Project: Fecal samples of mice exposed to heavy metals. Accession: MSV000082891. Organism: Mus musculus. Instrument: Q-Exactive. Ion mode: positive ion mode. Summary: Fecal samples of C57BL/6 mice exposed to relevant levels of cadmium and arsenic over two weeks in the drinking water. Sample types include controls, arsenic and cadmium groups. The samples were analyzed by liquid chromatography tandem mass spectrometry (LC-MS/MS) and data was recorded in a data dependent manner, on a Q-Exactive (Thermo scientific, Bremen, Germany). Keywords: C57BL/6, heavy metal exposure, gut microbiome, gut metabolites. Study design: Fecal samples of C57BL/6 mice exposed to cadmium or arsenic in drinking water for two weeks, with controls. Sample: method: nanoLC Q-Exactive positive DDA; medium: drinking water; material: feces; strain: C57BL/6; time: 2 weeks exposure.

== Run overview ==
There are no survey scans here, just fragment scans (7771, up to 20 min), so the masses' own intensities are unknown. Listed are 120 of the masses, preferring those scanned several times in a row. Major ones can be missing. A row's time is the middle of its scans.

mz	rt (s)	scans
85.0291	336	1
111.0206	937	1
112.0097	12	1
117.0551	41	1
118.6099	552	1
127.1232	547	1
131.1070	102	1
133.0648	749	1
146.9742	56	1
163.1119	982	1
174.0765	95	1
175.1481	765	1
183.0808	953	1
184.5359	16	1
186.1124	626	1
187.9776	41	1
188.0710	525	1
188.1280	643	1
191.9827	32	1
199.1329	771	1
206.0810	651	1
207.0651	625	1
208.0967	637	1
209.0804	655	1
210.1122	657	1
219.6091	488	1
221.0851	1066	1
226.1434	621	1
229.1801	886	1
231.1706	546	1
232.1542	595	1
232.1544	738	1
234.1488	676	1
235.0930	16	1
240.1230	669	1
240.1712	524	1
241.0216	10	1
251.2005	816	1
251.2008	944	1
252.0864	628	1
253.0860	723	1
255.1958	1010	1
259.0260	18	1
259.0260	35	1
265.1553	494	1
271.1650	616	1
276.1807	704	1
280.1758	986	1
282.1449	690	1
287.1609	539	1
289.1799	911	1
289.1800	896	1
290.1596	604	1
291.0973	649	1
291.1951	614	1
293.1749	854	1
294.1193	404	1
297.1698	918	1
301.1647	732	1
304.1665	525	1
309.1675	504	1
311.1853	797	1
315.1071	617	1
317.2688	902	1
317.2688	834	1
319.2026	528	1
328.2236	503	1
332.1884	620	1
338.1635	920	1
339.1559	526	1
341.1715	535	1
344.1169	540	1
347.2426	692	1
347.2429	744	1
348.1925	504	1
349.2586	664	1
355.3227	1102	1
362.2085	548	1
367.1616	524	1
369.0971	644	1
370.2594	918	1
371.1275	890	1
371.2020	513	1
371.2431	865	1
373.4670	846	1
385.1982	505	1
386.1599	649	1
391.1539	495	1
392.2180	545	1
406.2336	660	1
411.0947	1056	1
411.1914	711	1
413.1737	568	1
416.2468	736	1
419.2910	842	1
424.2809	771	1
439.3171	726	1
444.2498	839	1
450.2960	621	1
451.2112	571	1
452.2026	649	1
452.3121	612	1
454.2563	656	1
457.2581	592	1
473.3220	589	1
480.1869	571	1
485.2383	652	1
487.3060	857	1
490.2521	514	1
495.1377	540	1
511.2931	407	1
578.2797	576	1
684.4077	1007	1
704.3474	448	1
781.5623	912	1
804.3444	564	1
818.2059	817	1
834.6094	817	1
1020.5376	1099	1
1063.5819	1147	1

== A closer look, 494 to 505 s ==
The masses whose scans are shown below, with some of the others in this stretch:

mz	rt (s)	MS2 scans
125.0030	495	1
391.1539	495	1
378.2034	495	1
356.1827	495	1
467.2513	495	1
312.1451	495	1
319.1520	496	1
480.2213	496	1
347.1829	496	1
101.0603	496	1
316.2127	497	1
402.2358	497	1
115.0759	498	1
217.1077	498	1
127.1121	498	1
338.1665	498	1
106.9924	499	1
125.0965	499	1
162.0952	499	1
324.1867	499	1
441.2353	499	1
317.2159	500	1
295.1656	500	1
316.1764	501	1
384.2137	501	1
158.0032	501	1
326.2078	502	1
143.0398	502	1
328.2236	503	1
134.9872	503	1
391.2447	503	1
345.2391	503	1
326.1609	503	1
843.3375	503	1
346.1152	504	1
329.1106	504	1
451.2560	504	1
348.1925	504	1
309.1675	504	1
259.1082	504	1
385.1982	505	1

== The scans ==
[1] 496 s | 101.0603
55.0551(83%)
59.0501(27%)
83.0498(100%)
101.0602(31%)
Composition C5H9O2+; not identified further. Class: Lactones.
Peaks: 101.0602 C5H9O2+ (precursor) | 83.0498 C5H7O+ (H2O lost) | 59.0501 C3H7O+ (C2H2O lost) | 55.0551 C4H7+ (CH2O2 lost)

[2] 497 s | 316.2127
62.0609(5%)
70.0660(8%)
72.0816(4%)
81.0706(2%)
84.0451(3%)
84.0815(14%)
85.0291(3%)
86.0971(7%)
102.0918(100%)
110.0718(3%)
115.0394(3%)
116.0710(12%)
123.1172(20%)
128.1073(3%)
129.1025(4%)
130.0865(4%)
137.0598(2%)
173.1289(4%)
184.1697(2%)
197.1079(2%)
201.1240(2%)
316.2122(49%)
Likely formula C16H29NO5 ([M+H]+, ion C16H30NO5+). Class: Fatty Acyls.
Peaks: 316.2122 C16H30NO5+ (precursor) | 123.1172 C9H15+ (C7H15NO5 lost) | 116.0710 C5H10NO2+ | 102.0918 C5H12NO+ | 86.0971 C5H12N+ | 84.0815 C5H10N+ | 72.0816 C4H10N+ | 70.0660 C4H8N+ | 62.0609 C2H8NO+
Structure candidates for C16H29NO5 [M+H]+, most likely first: COC(=O)CCC(=O)OCCN1C(C)(C)CC(O)CC1(C)C, p=0.10 | CC1(C)CC(OC(=O)CCCC(=O)O)CC(C)(C)N1CCO (in silico), p=0.04 | COC(=O)CCC(=O)OC1CC(C)(C)N(CCO)C(C)(C)C1 (in silico), p=0.04 | not listed, p=0.82

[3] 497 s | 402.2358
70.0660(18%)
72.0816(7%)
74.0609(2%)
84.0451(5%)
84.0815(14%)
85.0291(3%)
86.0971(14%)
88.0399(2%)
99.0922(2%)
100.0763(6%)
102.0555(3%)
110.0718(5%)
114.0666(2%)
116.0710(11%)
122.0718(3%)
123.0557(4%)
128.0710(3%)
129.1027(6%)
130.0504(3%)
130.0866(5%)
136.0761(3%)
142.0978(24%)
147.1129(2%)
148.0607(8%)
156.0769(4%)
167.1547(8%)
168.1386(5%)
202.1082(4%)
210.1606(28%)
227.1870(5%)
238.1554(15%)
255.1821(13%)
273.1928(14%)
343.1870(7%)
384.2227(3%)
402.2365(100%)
Likely formula C17H31N5O6 ([M+H]+, ion C17H32N5O6+).
Peaks: 402.2365 C17H32N5O6+ (precursor) | 343.1870 C16H27N2O6+ (CH5N3 lost) | 273.1928 C12H25N4O3+ (C5H7NO3 lost) | 255.1821 C12H23N4O2+ (C5H9NO4 lost) | 238.1554 C12H20N3O2+ (C5H12N2O4 lost) | 227.1870 C11H23N4O+ (C6H9NO5 lost) | 210.1606 C11H20N3O+ (C6H12N2O5 lost) | 202.1082 C9H16NO4+ | 168.1386 C10H18NO+ | 167.1547 C10H19N2+ | 156.0769 C6H10N3O2+ | 148.0607 C5H10NO4+ | 147.1129 C6H15N2O2+ | 142.0978 C6H12N3O+ | 136.0761 C8H10NO+ | 130.0866 C6H12NO2+ | 130.0504 C5H8NO3+ | 129.1027 C6H13N2O+ | 128.0710 C6H10NO2+ | 123.0557 C6H7N2O+ | 122.0718 C6H8N3+ | 116.0710 C5H10NO2+ | 114.0666 C4H8N3O+ | 110.0718 C5H8N3+ | 102.0555 C4H8NO2+ | 100.0763 C5H10NO+ | 99.0922 C5H11N2+ | 88.0399 C3H6NO2+ | 86.0971 C5H12N+ | 85.0291 C4H5O2+ | 84.0815 C5H10N+ | 84.0451 C4H6NO+ | 74.0609 C3H8NO+ | 72.0816 C4H10N+ | 70.0660 C4H8N+

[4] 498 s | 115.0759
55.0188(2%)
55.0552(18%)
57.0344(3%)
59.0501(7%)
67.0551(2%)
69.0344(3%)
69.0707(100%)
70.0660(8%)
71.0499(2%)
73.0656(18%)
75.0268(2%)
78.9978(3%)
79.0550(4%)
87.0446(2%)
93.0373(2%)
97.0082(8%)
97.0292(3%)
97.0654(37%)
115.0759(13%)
Likely formula C6H10O2 ([M+H]+, ion C6H11O2+). Class: Lactones.
Peaks: 115.0759 C6H11O2+ (precursor) | 97.0654 C6H9O+ (H2O lost) | 73.0656 C4H9O+ (C2H2O lost) | 69.0707 C5H9+ (CH2O2 lost) | 59.0501 C3H7O+ (C3H4O lost) | 55.0552 C4H7+ (C2H4O2 lost)

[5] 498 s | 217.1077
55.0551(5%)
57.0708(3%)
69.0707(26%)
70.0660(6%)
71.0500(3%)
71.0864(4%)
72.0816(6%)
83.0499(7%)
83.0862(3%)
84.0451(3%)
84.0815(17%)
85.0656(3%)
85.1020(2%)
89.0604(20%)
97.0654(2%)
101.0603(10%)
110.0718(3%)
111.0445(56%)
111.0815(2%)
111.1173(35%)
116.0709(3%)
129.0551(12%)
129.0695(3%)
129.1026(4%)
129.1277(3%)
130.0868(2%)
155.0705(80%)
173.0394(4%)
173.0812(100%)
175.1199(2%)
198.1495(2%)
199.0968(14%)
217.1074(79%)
Formula only (level 4): ion C10H17O5+; adduct uncertain.
Peaks: 217.1074 C10H17O5+ (precursor) | 199.0968 C10H15O4+ (H2O lost) | 173.0812 C8H13O4+ (C2H4O lost) | 155.0705 C8H11O3+ (C2H6O2 lost) | 129.0551 C6H9O3+ (C4H8O2 lost) | 111.1173 C8H15+ (C2H2O5 lost) | 111.0445 C6H7O2+ (C4H10O3 lost) | 101.0603 C5H9O2+ (C5H8O3 lost) | 89.0604 C4H9O2+ (C6H8O3 lost) | 83.0499 C5H7O+ (C5H10O4 lost) | 71.0864 C5H11+ (C5H6O5 lost) | 69.0707 C5H9+ (C5H8O5 lost) | 55.0551 C4H7+ (C6H10O5 lost)

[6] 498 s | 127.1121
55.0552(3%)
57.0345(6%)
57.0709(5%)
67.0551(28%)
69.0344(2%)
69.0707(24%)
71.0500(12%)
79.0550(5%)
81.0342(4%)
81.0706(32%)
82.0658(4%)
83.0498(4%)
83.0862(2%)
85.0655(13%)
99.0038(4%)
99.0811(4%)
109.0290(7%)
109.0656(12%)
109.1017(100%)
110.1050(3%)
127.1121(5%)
Composition C8H15O+; not identified further.
Peaks: 127.1121 C8H15O+ (precursor) | 109.1017 C8H13+ (H2O lost) | 85.0655 C5H9O+ (C3H6 lost) | 81.0706 C6H9+ (C2H6O lost) | 79.0550 C6H7+ | 71.0500 C4H7O+ (C4H8 lost) | 69.0707 C5H9+ (C3H6O lost) | 67.0551 C5H7+ (C3H8O lost) | 57.0709 C4H9+ (C4H6O lost) | 57.0345 C3H5O+ (C5H10 lost)

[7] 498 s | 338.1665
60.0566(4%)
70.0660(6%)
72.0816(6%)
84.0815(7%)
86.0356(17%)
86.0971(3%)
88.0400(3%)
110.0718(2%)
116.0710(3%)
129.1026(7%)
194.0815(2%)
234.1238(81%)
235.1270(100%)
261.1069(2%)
Fragments with one fitting formula: 84.0815 C5H10N+, 72.0816 C4H10N+, 70.0660 C4H8N+.

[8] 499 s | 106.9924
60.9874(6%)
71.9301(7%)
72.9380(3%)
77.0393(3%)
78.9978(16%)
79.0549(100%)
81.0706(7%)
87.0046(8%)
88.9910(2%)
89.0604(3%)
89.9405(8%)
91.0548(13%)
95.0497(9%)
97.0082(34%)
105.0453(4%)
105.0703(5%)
Neutral losses: CO to 78.9978.

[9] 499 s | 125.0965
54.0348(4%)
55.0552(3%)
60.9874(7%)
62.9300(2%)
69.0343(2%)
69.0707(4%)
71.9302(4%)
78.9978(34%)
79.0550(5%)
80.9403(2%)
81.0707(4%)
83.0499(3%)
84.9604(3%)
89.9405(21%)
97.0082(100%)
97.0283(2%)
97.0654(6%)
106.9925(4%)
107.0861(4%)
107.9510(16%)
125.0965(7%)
Composition C8H13O+; not identified further. Another ion of the same compound would help confirm this. Much of the strong signal is not assigned to this ion.

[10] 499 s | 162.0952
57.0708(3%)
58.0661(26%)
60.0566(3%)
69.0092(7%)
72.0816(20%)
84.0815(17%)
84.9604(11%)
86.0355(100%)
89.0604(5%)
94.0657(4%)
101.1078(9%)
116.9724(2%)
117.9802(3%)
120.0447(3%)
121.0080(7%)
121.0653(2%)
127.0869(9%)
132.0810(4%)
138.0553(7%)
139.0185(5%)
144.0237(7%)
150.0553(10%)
Fragments with one fitting formula: 101.1078 C5H13N2+, 84.0815 C5H10N+, 72.0816 C4H10N+, 58.0661 C3H8N+. Often a marker: 84.0815 (lysine or pipecolate immonium); isomers are possible.

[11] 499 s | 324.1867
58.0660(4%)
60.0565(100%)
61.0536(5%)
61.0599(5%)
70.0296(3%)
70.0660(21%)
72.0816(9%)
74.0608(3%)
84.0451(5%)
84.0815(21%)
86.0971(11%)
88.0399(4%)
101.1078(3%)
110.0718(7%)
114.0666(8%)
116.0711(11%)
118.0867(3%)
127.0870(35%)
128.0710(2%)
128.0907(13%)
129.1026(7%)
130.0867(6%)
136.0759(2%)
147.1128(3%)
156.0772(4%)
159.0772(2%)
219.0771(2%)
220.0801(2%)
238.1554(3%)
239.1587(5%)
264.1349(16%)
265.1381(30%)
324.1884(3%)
Fragments with one fitting formula: 116.0711 C5H10NO2+, 86.0971 C5H12N+, 84.0815 C5H10N+, 84.0451 C4H6NO+, 72.0816 C4H10N+, 70.0660 C4H8N+. Often a marker: 84.0815 (lysine or pipecolate immonium), 70.0660 (proline immonium); isomers are possible.

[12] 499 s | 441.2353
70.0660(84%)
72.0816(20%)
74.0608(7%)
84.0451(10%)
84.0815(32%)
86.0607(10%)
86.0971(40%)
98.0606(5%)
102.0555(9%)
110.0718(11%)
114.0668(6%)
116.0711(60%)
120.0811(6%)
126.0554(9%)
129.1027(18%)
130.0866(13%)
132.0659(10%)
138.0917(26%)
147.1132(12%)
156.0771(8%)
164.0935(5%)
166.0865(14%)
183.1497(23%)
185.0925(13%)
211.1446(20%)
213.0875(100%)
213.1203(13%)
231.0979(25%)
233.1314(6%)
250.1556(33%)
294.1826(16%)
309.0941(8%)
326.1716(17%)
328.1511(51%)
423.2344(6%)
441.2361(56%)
Likely formula C20H32N4O7 ([M+H]+, ion C20H33N4O7+).
Peaks: 441.2361 C20H33N4O7+ (precursor) | 328.1511 C14H22N3O6+ (C6H11NO lost) | 326.1716 C15H24N3O5+ (C5H9NO2 lost) | 294.1826 C15H24N3O3+ (C5H9NO4 lost) | 250.1556 C13H20N3O2+ (C7H13NO5 lost) | 231.0979 C9H15N2O5+ | 213.1203 C5H17N4O5+ | 213.0875 C9H13N2O4+ | 211.1446 C11H19N2O2+ | 185.0925 C8H13N2O3+ | 183.1497 C10H19N2O+ | 166.0865 C9H12NO2+ | 156.0771 C6H10N3O2+ | 147.1132 C6H15N2O2+ | 138.0917 C8H12NO+ | 132.0659 C5H10NO3+ | 130.0866 C6H12NO2+ | 129.1027 C6H13N2O+ | 126.0554 C6H8NO2+ | 120.0811 C8H10N+ | 116.0711 C5H10NO2+ | 114.0668 C4H8N3O+ | 110.0718 C5H8N3+ | 102.0555 C4H8NO2+ | 98.0606 C5H8NO+ | 86.0971 C5H12N+ | 86.0607 C4H8NO+ | 84.0815 C5H10N+ | 84.0451 C4H6NO+ | 74.0608 C3H8NO+ | 72.0816 C4H10N+ | 70.0660 C4H8N+

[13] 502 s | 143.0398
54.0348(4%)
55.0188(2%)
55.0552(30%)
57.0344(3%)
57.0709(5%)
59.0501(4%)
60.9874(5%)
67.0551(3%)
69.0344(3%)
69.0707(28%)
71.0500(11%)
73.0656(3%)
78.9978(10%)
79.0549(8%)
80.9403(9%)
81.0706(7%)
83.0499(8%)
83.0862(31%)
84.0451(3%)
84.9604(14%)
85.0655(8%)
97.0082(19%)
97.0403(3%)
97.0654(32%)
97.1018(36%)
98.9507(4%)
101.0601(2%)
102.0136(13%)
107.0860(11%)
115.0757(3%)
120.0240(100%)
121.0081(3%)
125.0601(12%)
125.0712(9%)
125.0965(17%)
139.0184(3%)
Fragments with one fitting formula: 97.0654 C6H9O+, 83.0499 C5H7O+, 81.0706 C6H9+, 79.0549 C6H7+, 71.0500 C4H7O+, 69.0707 C5H9+, 55.0552 C4H7+.

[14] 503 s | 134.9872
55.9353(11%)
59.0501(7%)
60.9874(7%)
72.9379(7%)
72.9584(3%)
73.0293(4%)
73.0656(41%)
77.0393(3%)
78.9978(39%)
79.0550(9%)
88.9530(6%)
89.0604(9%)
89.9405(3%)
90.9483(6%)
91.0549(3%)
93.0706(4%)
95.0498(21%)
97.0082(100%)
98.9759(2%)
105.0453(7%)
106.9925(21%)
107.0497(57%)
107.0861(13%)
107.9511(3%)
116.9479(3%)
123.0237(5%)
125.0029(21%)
Likely inorganic or metal-containing ion. This scan alone may not settle the call.

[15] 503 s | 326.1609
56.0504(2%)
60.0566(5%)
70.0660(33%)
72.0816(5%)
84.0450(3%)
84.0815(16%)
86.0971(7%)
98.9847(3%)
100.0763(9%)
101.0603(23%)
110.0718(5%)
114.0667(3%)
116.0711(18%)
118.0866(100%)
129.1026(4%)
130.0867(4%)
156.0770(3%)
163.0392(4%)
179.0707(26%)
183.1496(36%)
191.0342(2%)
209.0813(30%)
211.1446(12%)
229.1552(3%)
Fragments with one fitting formula: 118.0866 C5H12NO2+, 116.0711 C5H10NO2+, 101.0603 C5H9O2+, 100.0763 C5H10NO+, 86.0971 C5H12N+, 84.0815 C5H10N+, 72.0816 C4H10N+, 70.0660 C4H8N+. Often a marker: 84.0815 (lysine or pipecolate immonium), 70.0660 (proline immonium); isomers are possible.

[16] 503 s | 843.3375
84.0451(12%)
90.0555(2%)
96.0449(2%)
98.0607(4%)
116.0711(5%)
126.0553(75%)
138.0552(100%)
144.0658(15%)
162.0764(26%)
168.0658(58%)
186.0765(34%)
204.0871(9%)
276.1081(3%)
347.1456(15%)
Fragments with one fitting formula: 144.0658 C6H10NO3+, 84.0451 C4H6NO+.

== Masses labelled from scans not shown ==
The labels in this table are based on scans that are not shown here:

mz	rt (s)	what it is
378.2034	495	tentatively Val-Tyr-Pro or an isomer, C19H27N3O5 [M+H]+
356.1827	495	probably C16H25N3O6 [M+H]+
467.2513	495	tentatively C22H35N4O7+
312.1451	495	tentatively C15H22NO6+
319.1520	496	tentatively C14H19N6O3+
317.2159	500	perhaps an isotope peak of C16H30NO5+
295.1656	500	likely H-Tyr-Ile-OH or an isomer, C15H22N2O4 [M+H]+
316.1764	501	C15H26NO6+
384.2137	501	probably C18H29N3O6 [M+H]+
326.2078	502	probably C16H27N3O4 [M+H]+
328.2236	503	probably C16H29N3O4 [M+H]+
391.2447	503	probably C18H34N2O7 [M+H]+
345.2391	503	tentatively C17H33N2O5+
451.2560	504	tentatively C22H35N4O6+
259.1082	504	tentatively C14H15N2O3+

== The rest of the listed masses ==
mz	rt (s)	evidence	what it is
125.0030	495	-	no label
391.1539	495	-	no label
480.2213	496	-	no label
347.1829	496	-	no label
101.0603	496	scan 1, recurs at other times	C5H9O2+ (perhaps background, or a peak's tail)
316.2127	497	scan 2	probably C16H29NO5 [M+H]+
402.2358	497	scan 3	probably C17H31N5O6 [M+H]+
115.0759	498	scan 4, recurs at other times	probably C6H10O2 [M+H]+ (perhaps background, or a peak's tail)
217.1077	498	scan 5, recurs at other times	C10H17O5+ (perhaps background, or a peak's tail)
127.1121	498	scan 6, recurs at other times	C8H15O+ (perhaps background, or a peak's tail)
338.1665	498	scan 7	no label
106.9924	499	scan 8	no label
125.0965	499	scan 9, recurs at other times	probably C8H13O+ (the spectrum may be mixed) (perhaps background, or a peak's tail)
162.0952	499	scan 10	no label
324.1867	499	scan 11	no label
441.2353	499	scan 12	probably C20H32N4O7 [M+H]+
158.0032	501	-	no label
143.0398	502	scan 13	no label
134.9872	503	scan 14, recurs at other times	probably an inorganic or metal-containing ion (perhaps background, or a peak's tail)
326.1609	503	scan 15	no label
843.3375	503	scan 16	no label
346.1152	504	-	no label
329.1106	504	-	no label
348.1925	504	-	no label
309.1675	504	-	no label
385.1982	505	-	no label